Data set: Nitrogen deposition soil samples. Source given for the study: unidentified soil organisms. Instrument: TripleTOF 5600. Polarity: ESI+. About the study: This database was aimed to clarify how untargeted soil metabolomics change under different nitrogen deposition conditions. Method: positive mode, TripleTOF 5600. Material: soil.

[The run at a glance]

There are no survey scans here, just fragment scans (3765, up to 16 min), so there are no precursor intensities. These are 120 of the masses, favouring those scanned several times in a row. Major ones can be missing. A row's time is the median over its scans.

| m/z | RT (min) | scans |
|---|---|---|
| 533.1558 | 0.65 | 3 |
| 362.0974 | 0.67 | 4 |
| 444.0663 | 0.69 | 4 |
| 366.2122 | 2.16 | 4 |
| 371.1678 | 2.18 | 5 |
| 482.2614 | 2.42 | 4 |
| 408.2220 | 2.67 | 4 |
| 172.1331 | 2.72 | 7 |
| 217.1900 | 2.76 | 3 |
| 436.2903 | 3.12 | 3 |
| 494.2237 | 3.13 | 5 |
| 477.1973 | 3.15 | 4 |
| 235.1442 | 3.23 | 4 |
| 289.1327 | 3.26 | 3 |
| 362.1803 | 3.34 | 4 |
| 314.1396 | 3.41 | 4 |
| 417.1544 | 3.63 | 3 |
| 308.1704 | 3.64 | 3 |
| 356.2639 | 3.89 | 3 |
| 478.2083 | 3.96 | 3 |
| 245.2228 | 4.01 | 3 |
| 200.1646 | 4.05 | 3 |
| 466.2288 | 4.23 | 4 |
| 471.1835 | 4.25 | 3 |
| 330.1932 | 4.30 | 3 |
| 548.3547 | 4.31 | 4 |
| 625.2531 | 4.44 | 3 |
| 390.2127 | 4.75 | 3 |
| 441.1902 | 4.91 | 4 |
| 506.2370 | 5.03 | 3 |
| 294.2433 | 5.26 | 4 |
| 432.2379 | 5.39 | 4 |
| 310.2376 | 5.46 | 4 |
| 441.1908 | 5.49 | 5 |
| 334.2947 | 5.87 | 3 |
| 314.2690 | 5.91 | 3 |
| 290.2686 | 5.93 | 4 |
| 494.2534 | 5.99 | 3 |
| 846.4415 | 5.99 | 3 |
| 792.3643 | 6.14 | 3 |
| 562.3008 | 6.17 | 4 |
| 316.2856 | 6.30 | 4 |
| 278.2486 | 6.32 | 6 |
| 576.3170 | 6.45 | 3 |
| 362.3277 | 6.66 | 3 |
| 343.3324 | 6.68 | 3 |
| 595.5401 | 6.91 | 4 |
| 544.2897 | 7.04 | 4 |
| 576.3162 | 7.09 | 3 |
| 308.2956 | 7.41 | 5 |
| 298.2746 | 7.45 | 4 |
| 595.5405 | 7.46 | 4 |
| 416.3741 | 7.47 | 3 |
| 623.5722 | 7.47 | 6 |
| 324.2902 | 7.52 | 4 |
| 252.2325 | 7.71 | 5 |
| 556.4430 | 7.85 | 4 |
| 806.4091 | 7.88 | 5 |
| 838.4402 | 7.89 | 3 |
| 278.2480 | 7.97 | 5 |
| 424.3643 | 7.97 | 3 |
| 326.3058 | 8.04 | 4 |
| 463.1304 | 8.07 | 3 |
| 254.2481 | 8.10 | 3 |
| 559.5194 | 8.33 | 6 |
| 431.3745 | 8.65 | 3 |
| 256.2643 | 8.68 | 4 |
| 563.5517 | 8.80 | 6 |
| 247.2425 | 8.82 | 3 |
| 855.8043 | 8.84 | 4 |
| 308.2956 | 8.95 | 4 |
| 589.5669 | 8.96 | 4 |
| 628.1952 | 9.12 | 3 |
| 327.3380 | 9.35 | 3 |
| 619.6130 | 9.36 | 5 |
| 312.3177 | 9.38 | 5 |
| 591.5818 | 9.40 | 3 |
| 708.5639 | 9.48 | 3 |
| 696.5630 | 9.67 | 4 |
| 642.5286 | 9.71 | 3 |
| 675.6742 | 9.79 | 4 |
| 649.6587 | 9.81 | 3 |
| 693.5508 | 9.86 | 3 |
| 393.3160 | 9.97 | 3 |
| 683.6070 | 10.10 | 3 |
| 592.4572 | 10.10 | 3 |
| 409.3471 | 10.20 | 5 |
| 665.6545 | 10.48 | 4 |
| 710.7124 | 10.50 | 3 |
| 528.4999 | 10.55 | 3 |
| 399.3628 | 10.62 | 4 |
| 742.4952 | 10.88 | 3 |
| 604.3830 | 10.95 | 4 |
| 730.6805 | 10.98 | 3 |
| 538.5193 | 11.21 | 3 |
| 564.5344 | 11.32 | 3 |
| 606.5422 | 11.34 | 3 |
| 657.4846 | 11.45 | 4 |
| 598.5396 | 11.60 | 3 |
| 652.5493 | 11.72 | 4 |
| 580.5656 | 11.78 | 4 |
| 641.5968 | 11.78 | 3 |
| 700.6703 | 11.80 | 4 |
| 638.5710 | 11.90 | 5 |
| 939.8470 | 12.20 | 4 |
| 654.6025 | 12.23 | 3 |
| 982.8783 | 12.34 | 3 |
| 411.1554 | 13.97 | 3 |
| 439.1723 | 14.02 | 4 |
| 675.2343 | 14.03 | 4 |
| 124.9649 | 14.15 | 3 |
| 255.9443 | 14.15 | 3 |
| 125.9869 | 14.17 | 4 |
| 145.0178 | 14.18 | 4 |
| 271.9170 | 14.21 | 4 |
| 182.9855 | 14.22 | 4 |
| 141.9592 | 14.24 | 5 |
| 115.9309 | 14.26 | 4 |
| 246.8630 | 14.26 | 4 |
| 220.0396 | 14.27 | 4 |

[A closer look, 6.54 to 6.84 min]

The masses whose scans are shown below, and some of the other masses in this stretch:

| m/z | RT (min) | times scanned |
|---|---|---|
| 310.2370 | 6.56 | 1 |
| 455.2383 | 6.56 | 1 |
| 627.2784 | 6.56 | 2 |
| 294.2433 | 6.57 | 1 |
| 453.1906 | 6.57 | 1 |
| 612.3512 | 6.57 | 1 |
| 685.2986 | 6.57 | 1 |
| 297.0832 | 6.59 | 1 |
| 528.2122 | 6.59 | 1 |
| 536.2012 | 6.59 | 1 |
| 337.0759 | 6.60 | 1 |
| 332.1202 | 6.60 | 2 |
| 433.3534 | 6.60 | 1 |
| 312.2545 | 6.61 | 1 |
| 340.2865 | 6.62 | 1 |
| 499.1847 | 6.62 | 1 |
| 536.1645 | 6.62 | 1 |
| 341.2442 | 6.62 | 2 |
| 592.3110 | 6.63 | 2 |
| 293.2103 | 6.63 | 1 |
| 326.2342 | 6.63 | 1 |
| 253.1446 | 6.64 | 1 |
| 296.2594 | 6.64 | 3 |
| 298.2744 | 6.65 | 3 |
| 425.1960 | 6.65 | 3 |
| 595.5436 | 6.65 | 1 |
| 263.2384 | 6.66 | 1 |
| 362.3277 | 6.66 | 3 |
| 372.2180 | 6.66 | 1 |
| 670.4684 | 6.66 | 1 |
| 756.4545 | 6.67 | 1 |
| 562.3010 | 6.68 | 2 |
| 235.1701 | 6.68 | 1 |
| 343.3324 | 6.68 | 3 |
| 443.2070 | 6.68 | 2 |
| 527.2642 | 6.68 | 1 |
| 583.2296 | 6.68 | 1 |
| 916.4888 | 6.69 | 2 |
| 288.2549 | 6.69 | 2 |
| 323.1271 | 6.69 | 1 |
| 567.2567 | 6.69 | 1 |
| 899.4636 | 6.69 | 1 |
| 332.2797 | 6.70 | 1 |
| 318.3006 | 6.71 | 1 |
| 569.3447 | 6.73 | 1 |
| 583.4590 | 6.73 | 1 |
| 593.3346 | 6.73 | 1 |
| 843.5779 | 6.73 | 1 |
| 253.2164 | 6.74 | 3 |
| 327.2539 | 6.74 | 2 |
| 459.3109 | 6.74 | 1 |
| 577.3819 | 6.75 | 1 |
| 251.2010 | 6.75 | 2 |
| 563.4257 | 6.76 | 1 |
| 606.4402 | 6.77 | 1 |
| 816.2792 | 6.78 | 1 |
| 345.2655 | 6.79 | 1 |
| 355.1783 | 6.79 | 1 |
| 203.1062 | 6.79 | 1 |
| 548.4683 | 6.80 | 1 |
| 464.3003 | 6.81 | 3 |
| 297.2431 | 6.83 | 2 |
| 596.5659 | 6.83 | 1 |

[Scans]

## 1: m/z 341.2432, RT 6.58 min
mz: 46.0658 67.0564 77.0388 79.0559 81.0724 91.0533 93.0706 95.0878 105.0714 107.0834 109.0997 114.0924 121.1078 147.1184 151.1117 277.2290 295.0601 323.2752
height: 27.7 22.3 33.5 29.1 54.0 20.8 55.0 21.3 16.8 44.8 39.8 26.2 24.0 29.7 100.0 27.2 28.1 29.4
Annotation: Mass differences fit CH2O2 + H2O to 277.2290. Ion formula probably C18H33N2O4+. A better scan would help confirm this.

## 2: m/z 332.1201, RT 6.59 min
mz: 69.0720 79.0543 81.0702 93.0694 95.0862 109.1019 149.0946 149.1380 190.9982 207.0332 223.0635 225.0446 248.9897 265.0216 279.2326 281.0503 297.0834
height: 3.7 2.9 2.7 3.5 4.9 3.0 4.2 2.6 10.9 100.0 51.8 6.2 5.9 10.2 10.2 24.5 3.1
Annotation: Reads as siloxane background ion.

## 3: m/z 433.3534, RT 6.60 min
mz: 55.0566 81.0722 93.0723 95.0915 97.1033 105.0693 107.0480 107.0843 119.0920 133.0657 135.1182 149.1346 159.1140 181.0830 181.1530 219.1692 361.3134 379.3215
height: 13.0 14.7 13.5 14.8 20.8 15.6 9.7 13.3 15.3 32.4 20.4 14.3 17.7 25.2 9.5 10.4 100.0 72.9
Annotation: Mass differences fit 3 H2O to 379.3215. Ion formula probably C24H49O6+.
Ranked candidates for C24H48O6 [M+H]+: Tetrasclerol F, CCCCCCCCCC(O)C(O)CCC(O)C(O)CCCCCCCCC(=O)O: 20%; not listed: 80%

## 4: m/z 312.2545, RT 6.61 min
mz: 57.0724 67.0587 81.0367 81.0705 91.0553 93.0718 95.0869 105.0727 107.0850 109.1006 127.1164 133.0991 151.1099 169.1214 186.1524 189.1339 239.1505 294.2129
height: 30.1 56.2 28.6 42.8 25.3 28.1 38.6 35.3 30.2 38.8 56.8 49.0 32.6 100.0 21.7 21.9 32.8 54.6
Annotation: Fragment formulas: 169.1214 C10H17O2+, 81.0705 C6H9+. Ion formula probably C18H34NO3+.

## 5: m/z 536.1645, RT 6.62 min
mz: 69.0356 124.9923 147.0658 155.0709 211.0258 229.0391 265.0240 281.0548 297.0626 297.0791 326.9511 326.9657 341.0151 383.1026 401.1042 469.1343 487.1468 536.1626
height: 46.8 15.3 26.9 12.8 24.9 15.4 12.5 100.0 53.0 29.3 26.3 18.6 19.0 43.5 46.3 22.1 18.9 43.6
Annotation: Reads as siloxane background ion. A better scan would help confirm this.

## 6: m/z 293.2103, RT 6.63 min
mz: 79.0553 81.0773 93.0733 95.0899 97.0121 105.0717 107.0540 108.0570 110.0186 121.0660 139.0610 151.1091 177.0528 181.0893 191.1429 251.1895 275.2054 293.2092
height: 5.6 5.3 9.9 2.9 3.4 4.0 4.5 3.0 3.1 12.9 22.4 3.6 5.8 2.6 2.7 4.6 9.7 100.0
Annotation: Ion formula probably C18H29O3+. A better scan would help confirm this.

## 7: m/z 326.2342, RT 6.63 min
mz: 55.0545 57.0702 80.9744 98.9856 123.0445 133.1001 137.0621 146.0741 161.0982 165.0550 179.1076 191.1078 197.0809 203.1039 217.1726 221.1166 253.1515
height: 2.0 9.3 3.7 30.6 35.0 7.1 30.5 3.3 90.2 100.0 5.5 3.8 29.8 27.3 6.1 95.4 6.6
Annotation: Ion formula probably C18H32NO4+. A better scan would help confirm this. Some main peaks are unassigned, so the spectrum may be mixed.

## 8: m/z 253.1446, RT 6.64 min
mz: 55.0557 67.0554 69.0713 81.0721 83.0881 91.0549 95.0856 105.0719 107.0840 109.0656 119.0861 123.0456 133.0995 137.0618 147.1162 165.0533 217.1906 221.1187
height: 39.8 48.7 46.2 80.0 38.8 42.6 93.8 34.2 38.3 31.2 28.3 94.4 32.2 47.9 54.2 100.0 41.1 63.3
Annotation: Composition C14H21O4+; not identified further.

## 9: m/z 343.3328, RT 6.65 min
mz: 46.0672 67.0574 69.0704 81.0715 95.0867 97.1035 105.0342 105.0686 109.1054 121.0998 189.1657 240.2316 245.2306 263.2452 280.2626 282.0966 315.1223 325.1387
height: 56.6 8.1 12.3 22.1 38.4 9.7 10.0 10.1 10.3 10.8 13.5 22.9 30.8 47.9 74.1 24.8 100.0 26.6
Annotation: Small ions: 95.0867 C7H11+, 81.0715 C6H9+, 69.0704 C5H9+.

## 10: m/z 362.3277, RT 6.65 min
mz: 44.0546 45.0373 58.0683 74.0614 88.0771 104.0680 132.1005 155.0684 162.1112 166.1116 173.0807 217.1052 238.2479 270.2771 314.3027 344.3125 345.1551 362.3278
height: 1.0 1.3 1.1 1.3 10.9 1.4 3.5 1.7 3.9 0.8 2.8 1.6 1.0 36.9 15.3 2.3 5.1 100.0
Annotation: Composition C20H44NO4+; not identified further. A better scan would help confirm this.

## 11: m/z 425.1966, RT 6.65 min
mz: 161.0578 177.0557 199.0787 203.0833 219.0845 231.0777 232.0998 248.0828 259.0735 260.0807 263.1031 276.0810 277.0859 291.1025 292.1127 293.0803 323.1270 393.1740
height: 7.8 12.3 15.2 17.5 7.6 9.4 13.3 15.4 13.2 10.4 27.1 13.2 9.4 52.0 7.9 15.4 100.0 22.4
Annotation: Composition C25H29O6+; not identified further.

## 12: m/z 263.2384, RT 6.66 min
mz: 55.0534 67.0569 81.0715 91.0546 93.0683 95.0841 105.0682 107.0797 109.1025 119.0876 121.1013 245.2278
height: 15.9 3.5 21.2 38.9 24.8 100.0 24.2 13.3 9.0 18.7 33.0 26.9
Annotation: Mass differences fit H2O to 245.2278. Ion formula probably C18H31O+.

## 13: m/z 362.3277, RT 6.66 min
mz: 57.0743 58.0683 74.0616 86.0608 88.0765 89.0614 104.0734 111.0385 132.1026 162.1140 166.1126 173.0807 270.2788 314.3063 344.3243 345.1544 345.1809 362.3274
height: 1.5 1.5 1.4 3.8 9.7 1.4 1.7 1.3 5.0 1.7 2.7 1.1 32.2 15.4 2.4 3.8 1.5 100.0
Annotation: Composition C20H44NO4+; not identified further. Class: Organonitrogen compounds.
Ranked candidates for C20H43NO4 [M+H]+: 3-[2,3-dihydroxypropyl(tetradecyl)amino]propane-1,2-diol, CCCCCCCCCCCCCCN(CC(O)CO)CC(O)CO: 23%; not listed: 77%

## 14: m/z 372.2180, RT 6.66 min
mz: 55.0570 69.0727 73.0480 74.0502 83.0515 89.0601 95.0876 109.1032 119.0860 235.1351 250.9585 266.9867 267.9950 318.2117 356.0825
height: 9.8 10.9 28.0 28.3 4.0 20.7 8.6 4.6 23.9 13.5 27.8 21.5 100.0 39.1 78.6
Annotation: Ion formula probably C22H30NO4+. This ion alone may not settle the call. Some main peaks are unassigned, so the spectrum may be mixed.

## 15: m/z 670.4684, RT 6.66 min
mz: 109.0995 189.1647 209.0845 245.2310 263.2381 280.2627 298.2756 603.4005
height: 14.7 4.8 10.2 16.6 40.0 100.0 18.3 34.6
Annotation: Formula candidates: C35H69NNaO7S+ 0.14.

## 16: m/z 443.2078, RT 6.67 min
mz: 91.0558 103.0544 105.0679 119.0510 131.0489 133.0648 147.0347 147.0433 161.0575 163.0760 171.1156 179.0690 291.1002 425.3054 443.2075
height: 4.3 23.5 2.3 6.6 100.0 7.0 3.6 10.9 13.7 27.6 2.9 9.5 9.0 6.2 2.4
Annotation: Composition C25H31O7+; not identified further.

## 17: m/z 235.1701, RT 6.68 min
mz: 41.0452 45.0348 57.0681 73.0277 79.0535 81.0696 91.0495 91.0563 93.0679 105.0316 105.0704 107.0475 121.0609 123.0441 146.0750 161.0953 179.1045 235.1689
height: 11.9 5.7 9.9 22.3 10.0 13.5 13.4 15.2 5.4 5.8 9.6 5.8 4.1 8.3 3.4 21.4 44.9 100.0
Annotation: Assigned product ions: 161.0953 C11H13O+, 73.0277 C3H5O2+. Likely formula C15H22O2 ([M+H]+, ion C15H23O2+).

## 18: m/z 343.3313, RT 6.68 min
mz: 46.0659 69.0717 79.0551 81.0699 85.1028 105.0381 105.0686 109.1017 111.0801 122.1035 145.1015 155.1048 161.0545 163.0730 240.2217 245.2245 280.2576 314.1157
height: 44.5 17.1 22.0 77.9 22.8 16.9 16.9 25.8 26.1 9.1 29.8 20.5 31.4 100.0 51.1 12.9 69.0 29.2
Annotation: Small ions: 109.1017 C8H13+, 85.1028 C6H13+, 79.0551 C6H7+, 46.0659 C2H8N+.

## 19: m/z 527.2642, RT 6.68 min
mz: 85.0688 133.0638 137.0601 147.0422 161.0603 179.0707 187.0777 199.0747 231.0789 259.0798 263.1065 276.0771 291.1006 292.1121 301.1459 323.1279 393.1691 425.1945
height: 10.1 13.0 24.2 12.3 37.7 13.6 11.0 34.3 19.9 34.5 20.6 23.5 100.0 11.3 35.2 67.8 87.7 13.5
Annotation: Fragment formulas: 393.1691 C24H25O5+, 323.1279 C20H19O4+, 291.1006 C19H15O3+, 161.0603 C10H9O2+. Likely formula C30H38O8 ([M+H]+, ion C30H39O8+). Class: 2-arylbenzofuran flavonoids.
Ranked candidates for C30H38O8 [M+H]+: COc1cc(C2Oc3c(OC)cc(C=CCOC(=O)CC(C)C)cc3C2COC(=O)CC(C)C)ccc1O: 43%; not listed: 57%

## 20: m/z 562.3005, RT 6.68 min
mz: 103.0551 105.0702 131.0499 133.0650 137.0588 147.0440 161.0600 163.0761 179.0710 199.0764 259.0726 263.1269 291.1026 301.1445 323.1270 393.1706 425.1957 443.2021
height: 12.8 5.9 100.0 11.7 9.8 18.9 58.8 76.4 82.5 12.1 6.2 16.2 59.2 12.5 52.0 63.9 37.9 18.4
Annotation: [M+NH4]+ of C30H40O9; a weak lead is COc1cc(C(O)C(COC(=O)CC(C)C)Oc2ccc(C=CCOC(=O)CC(C)C)cc2OC)ccc1O or something close to it.
Ranked candidates for C30H40O9 [M+NH4]+: COc1cc(C(O)C(COC(=O)CC(C)C)Oc2ccc(C=CCOC(=O)CC(C)C)cc2OC)ccc1O: 41%; not listed: 59%

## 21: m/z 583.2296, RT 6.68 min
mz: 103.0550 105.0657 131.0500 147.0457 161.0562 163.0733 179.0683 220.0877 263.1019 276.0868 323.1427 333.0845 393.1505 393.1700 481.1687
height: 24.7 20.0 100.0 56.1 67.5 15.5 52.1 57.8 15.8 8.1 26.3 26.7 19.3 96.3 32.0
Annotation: Comes out with scan 20, and the two masses fit one molecule, C30H40O9, as [M+NH4]+ there and [M+K]+ here. [M+K]+ of C30H40O9; a weak lead is COc1cc(C(O)C(COC(=O)CC(C)C)Oc2ccc(C=CCOC(=O)CC(C)C)cc2OC)ccc1O or something close to it. This ion alone may not settle the call.

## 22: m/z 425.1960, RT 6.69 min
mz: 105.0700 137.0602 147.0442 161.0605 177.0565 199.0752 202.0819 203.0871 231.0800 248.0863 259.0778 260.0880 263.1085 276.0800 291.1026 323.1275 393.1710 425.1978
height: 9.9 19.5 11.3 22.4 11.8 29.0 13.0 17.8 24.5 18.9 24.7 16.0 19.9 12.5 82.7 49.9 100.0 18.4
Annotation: Mass differences fit CH4O to 393.1710. Assigned product ions: 393.1710 C24H25O5+, 291.1026 C19H15O3+. Likely formula C25H28O6 ([M+H]+, ion C25H29O6+). Class: 2-arylbenzofuran flavonoids.

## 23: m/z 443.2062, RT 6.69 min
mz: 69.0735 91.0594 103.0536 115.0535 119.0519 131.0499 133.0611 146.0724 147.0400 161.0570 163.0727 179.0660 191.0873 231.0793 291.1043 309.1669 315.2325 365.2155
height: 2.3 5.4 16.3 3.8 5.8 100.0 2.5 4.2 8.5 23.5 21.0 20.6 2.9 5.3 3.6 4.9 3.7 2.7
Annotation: Composition C25H31O7+; not identified further. This ion alone may not settle the call.

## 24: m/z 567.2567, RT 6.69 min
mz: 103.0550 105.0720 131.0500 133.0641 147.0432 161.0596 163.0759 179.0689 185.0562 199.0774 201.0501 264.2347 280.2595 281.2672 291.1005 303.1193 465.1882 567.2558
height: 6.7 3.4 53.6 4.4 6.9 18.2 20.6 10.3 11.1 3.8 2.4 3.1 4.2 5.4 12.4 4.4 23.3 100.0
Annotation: Appears at about the same time as scan 20, and together they fit one molecule, C30H40O9, as [M+NH4]+ there and [M+Na]+ here. Peaks explained: 185.0562 C10H10NaO2+, 163.0759 C10H11O2+, 161.0596 C10H9O2+, 131.0500 C9H7O+. [M+Na]+ of C30H40O9; best candidate, uncertain: COc1cc(C(O)C(COC(=O)CC(C)C)Oc2ccc(C=CCOC(=O)CC(C)C)cc2OC)ccc1O. Class: Phenols.
Ranked candidates for C30H40O9 [M+Na]+: COc1cc(C(O)C(COC(=O)CC(C)C)Oc2ccc(C=CCOC(=O)CC(C)C)cc2OC)ccc1O: 64%; not listed: 36%

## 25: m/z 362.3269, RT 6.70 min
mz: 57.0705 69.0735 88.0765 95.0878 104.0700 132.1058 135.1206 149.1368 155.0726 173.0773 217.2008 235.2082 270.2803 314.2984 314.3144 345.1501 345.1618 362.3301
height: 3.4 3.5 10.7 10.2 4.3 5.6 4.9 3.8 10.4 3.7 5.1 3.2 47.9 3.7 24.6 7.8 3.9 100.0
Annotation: Composition C20H44NO4+; not identified further. A better scan would help confirm this.

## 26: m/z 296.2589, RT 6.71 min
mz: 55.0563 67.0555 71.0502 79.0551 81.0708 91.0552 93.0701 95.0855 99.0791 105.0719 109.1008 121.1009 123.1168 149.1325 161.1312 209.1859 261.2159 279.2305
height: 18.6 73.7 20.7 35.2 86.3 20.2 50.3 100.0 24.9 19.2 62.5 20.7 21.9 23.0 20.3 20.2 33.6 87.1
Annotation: Fragments: 279.2305 C18H31O2+, 95.0855 C7H11+, 81.0708 C6H9+, 67.0555 C5H7+. Composition C18H34NO2+; not identified further.

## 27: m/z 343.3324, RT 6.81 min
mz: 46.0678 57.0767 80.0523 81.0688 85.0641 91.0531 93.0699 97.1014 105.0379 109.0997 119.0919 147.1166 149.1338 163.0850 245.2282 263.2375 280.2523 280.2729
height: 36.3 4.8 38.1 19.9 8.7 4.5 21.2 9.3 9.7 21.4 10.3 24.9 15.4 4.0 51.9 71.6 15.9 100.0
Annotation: Small ions: 97.1014 C7H13+.

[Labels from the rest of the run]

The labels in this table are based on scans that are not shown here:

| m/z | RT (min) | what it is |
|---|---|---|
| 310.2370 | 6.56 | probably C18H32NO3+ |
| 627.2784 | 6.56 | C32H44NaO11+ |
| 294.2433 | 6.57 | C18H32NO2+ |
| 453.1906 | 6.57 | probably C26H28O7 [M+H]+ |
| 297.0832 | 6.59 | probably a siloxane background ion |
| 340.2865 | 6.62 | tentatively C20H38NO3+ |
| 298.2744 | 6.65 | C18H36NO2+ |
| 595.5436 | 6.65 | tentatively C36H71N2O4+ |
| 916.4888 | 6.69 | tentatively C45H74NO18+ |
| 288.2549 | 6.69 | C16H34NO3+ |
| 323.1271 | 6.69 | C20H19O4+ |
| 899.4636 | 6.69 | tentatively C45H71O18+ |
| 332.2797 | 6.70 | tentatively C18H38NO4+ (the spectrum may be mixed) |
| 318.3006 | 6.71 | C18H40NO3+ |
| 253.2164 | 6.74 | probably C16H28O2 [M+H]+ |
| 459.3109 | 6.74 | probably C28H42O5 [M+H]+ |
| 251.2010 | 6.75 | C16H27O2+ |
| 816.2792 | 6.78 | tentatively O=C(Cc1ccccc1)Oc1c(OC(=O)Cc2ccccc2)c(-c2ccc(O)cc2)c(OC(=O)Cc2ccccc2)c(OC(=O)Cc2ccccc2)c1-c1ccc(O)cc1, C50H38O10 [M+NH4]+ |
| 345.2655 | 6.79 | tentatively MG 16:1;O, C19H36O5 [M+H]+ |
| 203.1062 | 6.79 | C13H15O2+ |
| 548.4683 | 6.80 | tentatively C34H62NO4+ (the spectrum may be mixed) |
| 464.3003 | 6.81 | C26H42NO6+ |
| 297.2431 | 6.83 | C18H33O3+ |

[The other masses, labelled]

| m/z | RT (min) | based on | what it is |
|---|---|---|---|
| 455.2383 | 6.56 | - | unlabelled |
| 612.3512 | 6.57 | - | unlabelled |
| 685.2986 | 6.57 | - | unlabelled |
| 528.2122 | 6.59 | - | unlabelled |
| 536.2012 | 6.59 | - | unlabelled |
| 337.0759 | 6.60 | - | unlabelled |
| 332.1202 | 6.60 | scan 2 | probably a siloxane background ion |
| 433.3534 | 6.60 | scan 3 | tentatively C24H49O6+ |
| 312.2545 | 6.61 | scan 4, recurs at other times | tentatively C18H34NO3+ (perhaps background, or a peak's tail) |
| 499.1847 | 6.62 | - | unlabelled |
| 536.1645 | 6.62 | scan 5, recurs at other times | probably a siloxane background ion (perhaps background, or a peak's tail) |
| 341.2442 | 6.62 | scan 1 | tentatively C18H33N2O4+ |
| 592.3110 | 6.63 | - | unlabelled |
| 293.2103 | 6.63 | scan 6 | tentatively C18H29O3+ |
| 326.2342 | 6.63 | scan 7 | tentatively C18H32NO4+ (the spectrum may be mixed) |
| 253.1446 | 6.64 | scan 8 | C14H21O4+ |
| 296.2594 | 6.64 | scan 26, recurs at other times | C18H34NO2+ (perhaps background, or a peak's tail) |
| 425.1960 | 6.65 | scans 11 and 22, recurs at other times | probably C25H28O6 [M+H]+ (perhaps background, or a peak's tail) |
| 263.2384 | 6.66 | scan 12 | tentatively C18H31O+ |
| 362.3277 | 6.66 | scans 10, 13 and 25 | probably C20H44NO4+ |
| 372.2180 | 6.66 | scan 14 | tentatively C22H30NO4+ (the spectrum may be mixed) |
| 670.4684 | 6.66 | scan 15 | unlabelled |
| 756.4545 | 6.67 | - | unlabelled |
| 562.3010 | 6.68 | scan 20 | tentatively COc1cc(C(O)C(COC(=O)CC(C)C)Oc2ccc(C=CCOC(=O)CC(C)C)cc2OC)ccc1O or an isomer, C30H40O9 [M+NH4]+ |
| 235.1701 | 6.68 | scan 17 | probably C15H22O2 [M+H]+ |
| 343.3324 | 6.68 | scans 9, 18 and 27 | unlabelled |
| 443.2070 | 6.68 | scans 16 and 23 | C25H31O7+ |
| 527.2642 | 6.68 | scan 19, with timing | probably [M+H-H2O]+ of the molecule that gives 562.3010 (C30H40O9) |
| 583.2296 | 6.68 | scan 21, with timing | probably [M+K]+ of the molecule that gives 562.3010 (C30H40O9) |
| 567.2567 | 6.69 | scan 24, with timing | probably [M+Na]+ of the molecule that gives 562.3010 (C30H40O9) |
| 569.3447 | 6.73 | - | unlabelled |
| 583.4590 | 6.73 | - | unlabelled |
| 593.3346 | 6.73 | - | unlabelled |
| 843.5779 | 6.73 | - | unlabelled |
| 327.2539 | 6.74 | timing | probably [M+H-H2O]+ of the molecule that gives 345.2655 (tentatively MG 16:1;O) |
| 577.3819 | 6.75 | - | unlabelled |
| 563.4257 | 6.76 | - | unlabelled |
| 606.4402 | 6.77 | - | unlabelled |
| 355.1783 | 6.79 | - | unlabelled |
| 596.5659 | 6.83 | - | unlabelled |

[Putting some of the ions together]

- At 6.68 min, 4 masses probably come from one molecule, tentatively COc1cc(C(O)C(COC(=O)CC(C)C)Oc2ccc(C=CCOC(=O)CC(C)C)cc2OC)ccc1O or an isomer (C30H40O9): 562.3010 [M+NH4]+, 567.2567 [M+Na]+, 583.2296 [M+K]+ and 527.2642 [M+H-H2O]+.
- At 6.79 min, 2 masses probably come from one molecule, tentatively MG 16:1;O (C19H36O5): 345.2655 [M+H]+ and 327.2539 [M+H-H2O]+.